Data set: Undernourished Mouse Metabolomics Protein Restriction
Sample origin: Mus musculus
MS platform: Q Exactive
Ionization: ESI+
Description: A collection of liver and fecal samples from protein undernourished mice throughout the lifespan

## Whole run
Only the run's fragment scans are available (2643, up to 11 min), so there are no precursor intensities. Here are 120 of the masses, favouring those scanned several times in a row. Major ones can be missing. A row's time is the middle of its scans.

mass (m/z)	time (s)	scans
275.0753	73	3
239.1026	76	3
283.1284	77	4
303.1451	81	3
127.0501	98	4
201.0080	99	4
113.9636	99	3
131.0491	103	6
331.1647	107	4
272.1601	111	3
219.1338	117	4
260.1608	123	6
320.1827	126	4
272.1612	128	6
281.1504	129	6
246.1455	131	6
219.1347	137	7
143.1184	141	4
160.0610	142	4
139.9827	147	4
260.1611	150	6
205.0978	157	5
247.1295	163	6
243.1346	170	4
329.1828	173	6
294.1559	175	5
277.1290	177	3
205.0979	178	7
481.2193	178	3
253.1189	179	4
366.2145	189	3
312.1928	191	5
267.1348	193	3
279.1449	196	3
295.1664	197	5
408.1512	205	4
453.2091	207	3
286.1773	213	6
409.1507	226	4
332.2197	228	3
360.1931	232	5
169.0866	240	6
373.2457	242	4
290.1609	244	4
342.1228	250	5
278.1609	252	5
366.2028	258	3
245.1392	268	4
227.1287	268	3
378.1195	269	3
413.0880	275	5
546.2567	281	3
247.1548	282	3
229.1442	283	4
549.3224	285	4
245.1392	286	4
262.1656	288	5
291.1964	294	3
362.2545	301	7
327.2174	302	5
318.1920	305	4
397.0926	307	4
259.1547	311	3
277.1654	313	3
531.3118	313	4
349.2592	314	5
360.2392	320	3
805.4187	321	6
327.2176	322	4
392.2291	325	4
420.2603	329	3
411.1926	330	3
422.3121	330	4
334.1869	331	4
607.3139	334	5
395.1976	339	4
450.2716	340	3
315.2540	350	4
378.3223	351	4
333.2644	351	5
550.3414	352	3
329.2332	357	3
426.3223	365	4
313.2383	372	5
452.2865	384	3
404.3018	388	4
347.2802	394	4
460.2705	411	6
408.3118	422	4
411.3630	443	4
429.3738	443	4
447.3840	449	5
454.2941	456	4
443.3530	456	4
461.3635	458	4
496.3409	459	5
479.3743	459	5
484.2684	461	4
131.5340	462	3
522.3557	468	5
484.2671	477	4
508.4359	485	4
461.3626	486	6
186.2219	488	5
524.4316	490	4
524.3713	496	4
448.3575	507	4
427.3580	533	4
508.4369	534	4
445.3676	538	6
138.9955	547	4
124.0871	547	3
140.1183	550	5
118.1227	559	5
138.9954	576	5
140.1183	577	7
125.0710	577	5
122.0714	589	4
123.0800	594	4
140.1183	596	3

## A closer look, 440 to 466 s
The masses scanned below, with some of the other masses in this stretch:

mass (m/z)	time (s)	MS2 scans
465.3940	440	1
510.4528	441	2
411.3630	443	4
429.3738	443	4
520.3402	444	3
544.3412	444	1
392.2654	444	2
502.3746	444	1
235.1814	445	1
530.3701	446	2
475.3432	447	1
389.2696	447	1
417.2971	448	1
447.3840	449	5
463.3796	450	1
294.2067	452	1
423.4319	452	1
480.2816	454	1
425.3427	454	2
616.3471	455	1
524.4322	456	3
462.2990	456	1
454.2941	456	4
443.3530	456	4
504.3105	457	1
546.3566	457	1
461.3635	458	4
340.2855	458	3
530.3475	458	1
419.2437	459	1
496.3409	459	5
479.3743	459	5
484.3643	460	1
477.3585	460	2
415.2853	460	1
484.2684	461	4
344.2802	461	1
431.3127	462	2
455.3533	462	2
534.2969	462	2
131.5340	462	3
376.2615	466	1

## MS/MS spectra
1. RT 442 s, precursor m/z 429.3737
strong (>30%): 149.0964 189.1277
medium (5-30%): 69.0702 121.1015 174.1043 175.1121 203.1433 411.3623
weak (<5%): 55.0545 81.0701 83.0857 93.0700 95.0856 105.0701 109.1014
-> Assigned product ions: 189.1277 C13H17O+, 149.0964 C10H13O+. The ion is C29H49O2+. Confidence 1.00. Class: Prenol lipids.

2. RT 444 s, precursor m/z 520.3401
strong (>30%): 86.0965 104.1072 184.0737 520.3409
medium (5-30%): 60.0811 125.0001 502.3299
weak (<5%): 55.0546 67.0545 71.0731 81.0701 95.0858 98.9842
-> lysophosphatidylcholine; LPC 18:2; C26H50NO7P; [M+H]+.

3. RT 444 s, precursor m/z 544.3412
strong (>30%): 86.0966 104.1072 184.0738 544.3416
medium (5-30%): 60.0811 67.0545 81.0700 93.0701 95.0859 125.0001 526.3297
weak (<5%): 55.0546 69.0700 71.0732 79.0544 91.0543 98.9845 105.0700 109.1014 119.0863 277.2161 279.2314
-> Peaks explained: 184.0738 C5H15NO4P+, 104.1072 C5H14NO+. Lipid: LPC 20:4 (C28H50NO7P, [M+H]+).

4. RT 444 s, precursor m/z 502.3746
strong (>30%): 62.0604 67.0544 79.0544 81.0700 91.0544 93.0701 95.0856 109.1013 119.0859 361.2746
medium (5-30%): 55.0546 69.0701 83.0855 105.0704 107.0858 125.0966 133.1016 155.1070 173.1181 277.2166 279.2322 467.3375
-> Neutral losses: H2O + NH3 to 467.3375. Best ion formula, uncertain: C27H52NO7+. The call may need more than this one scan. Confidence 0.58.

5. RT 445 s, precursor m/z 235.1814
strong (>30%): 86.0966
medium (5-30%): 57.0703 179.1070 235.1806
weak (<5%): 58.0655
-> Assigned product ions: 86.0966 C5H12N+, 57.0703 C4H9+. C14H23N2O+; most likely C14H22N2O as [M+H]+. No structure assigned. Confidence 0.99.

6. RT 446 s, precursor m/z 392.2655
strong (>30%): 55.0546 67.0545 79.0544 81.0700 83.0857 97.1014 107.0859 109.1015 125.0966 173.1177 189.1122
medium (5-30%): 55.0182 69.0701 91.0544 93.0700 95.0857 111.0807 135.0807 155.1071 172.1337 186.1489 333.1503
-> Fragments: 125.0966 C8H13O+, 109.1015 C8H13+, 97.1014 C7H13+, 79.0544 C6H7+, 67.0545 C5H7+, 55.0546 C4H7+. C19H38NO7+; most likely C19H34O7 as [M+NH4]+. No structure assigned. Confidence 0.95.
Structure candidates for C19H34O7 [M+NH4]+, most likely first: COC(=O)CCCCCCCC1OOC(CCCCCCCC(=O)O)O1 (in silico), p=0.18 | other, p=0.82

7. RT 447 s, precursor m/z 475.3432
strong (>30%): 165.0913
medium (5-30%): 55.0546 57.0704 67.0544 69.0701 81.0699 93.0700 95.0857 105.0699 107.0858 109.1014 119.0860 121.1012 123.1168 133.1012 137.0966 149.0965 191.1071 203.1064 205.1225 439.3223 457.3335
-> Assigned ions: 165.0913 C10H13O2+, 95.0857 C7H11+, 81.0699 C6H9+. The ion is C29H47O5+. Confidence 0.99. Class: Prenol lipids.

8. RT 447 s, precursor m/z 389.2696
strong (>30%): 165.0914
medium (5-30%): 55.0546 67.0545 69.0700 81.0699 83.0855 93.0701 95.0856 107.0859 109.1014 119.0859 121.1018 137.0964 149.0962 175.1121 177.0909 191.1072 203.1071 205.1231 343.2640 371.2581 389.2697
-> Fragment formulas: 371.2581 C24H35O3+, 165.0914 C10H13O2+. The ion is C24H37O4+. Confidence 1.00. Class: Prenol lipids.

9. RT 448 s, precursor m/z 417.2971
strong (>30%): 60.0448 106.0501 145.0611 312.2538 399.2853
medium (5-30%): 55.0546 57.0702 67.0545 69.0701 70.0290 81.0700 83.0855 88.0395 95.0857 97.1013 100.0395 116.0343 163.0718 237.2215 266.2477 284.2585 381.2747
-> Peaks explained: 312.2538 C18H34NO3+, 145.0611 C5H9N2O3+, 106.0501 C3H8NO3+. C21H41N2O6+; most likely C21H40N2O6 as [M+H]+. No structure assigned. Confidence 0.98. Class: Carboxylic acids and derivatives.
Structure candidates for C21H40N2O6 [M+H]+, most likely first: CCCCCCCCCCCCCC(O)CC(=O)NCC(=O)NC(CO)C(=O)O (in silico), p=0.15 | CC(C)CCCCCCCCCCC(O)CC(=O)NCC(=O)NC(CO)C(=O)O (in silico), p=0.06 | other, p=0.79

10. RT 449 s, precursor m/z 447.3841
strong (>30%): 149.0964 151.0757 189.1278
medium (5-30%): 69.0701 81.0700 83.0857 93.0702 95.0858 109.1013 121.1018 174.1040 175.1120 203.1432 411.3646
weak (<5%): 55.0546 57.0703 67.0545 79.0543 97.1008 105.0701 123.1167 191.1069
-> Fragments: 189.1278 C13H17O+, 149.0964 C10H13O+. The ion is C29H51O3+. Confidence 1.00. Class: Prenol lipids.

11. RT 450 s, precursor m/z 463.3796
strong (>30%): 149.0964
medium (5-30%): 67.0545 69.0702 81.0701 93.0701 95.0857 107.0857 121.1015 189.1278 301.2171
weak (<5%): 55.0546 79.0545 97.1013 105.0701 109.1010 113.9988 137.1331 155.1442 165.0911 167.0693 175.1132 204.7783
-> Fragments: 189.1278 C13H17O+, 149.0964 C10H13O+, 93.0701 C7H9+, 81.0701 C6H9+. C29H51O4+; most likely C29H50O4 as [M+H]+. No structure assigned. Confidence 0.94. Class: Prenol lipids.
Structure candidates for C29H50O4 [M+H]+, most likely first: CC1=C(C)C(=O)C(CCC(C)(O)CCCC(C)CCCC(C)CCCC(C)CO)=C(C)C1=O, p=0.06 | Cc1c(C)c2c(c(C)c1O)CCC(C)(CCCC(C)CC(O)CC(C)CCCC(C)(C)O)O2, p=0.04 | Cc1cc(C)c2c(c1C)OC(C)(CCCC(C)CCCC(C)(O)CCC(O)C(C)(C)O)CC2 (in silico), p=0.04 | Cc1c(C)c2c(c(C)c1O)CCC(C)(CCCC(C)CCCC(C)(O)CCCC(C)(C)O)O2, p=0.04 | other, p=0.82

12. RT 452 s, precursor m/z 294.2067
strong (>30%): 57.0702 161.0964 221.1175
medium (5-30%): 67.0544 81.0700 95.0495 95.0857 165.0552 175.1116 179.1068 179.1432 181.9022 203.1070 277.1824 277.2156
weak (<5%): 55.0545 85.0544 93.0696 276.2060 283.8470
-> Assigned product ions: 221.1175 C13H17O3+, 165.0552 C9H9O3+, 161.0964 C11H13O+, 57.0702 C4H9+. The ion is C17H28NO3+. Confidence 1.00.

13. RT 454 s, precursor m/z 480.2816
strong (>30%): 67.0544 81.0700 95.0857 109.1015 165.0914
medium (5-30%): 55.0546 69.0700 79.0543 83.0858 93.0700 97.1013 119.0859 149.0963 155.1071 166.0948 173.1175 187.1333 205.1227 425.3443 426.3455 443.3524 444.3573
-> Candidate ion formulas, none certain: C22H42NO10+, score 0.59. Top candidate: [M+NH4]+ of C22H38O10. Assuming C22H42NO10+: assigned ions: 165.0914 C10H13O2+, 109.1015 C8H13+.

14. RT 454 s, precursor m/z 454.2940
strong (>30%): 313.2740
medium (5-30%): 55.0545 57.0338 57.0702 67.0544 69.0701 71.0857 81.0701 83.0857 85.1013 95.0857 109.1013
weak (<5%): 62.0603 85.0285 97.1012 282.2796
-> Peaks explained: 313.2740 C19H37O3+, 95.0857 C7H11+, 71.0857 C5H11+, 57.0702 C4H9+. Lipid: LPE 16:0 (C21H44NO7P, [M+H]+).

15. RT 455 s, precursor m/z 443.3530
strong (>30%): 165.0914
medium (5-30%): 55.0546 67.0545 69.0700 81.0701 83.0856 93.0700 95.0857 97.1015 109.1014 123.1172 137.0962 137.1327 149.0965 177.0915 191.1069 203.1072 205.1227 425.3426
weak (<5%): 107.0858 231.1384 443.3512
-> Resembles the [M+H]+ spectrum of ergocalciferol (C=C1CCC(O)CC1=CC=C1CCCC2(C)C1CCC2C(C)C=CC(C)C(C)C, m/z 397.3465); the precursor differs by +CH2O2. Likely C29H46O3, observed as [M+H]+. The scaffold is a hypothesis.

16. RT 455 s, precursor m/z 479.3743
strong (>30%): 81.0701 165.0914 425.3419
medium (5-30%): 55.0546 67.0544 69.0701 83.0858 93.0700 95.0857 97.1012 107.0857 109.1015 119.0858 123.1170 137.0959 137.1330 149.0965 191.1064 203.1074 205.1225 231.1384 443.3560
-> Fragment formulas: 425.3419 C29H45O2+, 165.0914 C10H13O2+, 81.0701 C6H9+. The ion is C29H51O5+. Confidence 1.00. Class: Prenol lipids.

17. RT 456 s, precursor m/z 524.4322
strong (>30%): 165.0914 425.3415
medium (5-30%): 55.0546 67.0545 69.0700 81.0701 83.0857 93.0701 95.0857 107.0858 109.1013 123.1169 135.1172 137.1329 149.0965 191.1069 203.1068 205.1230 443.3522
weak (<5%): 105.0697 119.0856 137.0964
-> Best ion formula, uncertain: C31H58NO5+. Confidence 0.82.

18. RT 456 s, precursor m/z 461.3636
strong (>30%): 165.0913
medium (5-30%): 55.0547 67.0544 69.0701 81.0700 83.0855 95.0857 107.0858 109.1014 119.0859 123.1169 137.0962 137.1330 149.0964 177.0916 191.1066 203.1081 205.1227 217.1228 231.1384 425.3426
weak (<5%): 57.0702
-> Assigned ions: 425.3426 C29H45O2+, 165.0913 C10H13O2+, 109.1014 C8H13+, 95.0857 C7H11+, 81.0700 C6H9+, 69.0701 C5H9+. The ion is C29H49O4+. Confidence 1.00. Class: Prenol lipids.

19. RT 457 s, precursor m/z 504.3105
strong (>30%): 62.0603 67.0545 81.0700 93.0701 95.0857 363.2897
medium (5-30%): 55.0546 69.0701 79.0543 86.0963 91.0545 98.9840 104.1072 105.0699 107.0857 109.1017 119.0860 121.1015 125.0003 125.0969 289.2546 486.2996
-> Assigned ions: 363.2897 C23H39O3+, 62.0603 C2H8NO+. Lipid: LPE 20:3 (C25H46NO7P, [M+H]+).

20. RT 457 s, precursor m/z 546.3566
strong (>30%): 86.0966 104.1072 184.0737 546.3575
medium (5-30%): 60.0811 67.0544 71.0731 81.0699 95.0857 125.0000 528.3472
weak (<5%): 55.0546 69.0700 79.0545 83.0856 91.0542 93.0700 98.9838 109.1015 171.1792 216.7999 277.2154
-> Assigned product ions: 184.0737 C5H15NO4P+, 125.0000 C2H6O4P+, 104.1072 C5H14NO+, 86.0966 C5H12N+. LPC 20:3, C28H52NO7P, [M+H]+; lysophosphatidylcholine by its class-specific fragments.

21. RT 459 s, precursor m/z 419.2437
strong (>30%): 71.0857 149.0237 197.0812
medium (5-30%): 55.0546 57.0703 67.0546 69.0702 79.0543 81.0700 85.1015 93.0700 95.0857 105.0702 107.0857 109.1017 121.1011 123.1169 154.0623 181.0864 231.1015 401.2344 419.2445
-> Assigned product ions: 197.0812 C10H13O4+, 149.0237 C8H5O3+, 81.0700 C6H9+, 71.0857 C5H11+. Best ion formula, uncertain: C24H35O6+. Confidence 0.71.

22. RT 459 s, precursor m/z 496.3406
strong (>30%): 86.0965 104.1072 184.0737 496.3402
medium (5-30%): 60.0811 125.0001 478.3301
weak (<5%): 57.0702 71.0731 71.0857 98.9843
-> Assigned product ions: 184.0737 C5H15NO4P+, 125.0001 C2H6O4P+, 104.1072 C5H14NO+, 86.0965 C5H12N+. LPC 16:0, C24H50NO7P, [M+H]+; lysophosphatidylcholine by its class-specific fragments.

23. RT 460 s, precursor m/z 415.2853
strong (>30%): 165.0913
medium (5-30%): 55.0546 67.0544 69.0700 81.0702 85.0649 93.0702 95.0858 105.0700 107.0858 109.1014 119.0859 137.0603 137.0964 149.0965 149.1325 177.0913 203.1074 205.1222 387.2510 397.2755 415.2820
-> Fragment formulas: 203.1074 C13H15O2+, 165.0913 C10H13O2+. The ion is C26H39O4+. Confidence 1.00.

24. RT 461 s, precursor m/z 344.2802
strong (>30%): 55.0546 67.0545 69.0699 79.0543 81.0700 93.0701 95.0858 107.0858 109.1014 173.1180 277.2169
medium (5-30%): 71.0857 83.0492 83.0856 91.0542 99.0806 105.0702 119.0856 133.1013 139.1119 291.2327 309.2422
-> The ion is C19H38NO4+. Confidence 1.00. Class: Fatty Acyls.

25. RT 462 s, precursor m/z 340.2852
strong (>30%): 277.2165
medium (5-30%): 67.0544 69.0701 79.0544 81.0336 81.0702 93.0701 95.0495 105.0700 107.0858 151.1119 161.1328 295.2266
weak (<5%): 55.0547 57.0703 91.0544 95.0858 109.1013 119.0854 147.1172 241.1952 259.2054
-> Assigned ions: 295.2266 C18H31O3+, 277.2165 C18H29O2+, 151.1119 C10H15O+, 93.0701 C7H9+, 81.0336 C5H5O+, 69.0701 C5H9+. The ion is C20H38NO3+. Confidence 1.00.

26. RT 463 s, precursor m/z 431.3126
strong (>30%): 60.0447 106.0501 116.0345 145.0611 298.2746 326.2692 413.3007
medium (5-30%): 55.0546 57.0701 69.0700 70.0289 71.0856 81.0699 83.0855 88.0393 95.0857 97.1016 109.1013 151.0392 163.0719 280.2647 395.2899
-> C22H43N2O6+; most likely C22H42N2O6 as [M+H]+. No structure assigned. Confidence 0.97. Class: Carboxylic acids and derivatives.

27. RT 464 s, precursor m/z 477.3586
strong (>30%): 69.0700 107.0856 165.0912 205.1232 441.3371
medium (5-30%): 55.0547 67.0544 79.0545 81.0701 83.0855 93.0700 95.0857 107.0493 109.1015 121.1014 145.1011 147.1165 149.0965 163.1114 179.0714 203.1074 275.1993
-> Assigned ions: 441.3371 C29H45O3+, 205.1232 C13H17O2+, 165.0912 C10H13O2+. The ion is C29H49O5+. Confidence 0.99. Class: Prenol lipids.

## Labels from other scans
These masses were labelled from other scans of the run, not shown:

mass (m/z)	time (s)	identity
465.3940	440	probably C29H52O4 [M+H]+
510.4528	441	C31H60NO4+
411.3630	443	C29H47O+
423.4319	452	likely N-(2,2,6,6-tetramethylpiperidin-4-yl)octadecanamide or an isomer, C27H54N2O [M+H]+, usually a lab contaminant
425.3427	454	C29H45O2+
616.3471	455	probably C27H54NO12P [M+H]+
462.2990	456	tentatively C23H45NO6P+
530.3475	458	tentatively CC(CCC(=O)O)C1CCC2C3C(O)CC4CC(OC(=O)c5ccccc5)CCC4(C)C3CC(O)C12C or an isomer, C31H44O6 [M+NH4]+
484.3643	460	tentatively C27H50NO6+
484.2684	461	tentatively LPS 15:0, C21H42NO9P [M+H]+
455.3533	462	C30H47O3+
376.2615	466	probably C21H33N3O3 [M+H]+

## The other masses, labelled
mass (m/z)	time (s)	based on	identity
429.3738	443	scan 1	C29H49O2+
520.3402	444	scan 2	LPC 18:2, C26H50NO7P [M+H]+
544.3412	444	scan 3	LPC 20:4, C28H50NO7P [M+H]+
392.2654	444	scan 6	probably C19H34O7 [M+NH4]+
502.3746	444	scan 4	tentatively C27H52NO7+
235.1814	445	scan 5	probably C14H22N2O [M+H]+
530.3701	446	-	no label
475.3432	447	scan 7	C29H47O5+
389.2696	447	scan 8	C24H37O4+
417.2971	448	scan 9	probably C21H40N2O6 [M+H]+
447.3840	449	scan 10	C29H51O3+
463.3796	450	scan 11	probably C29H50O4 [M+H]+
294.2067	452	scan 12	C17H28NO3+
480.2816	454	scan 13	no label
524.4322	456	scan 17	tentatively C31H58NO5+
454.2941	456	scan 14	LPE 16:0, C21H44NO7P [M+H]+
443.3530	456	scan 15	probably C29H46O3 [M+H]+
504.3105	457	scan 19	LPE 20:3, C25H46NO7P [M+H]+
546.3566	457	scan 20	LPC 20:3, C28H52NO7P [M+H]+
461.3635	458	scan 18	C29H49O4+
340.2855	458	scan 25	C20H38NO3+
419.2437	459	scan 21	tentatively C24H35O6+
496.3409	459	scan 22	LPC 16:0, C24H50NO7P [M+H]+
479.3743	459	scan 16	C29H51O5+
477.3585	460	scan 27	C29H49O5+
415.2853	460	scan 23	C26H39O4+
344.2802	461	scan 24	C19H38NO4+
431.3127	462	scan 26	probably C22H42N2O6 [M+H]+
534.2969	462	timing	probably [M+K]+ of the molecule that gives 496.3409 (LPC 16:0)
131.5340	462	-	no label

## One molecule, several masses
- At 459 s, 2 masses probably come from one molecule, LPC 16:0 (C24H50NO7P): 496.3409 [M+H]+ and 534.2969 [M+K]+.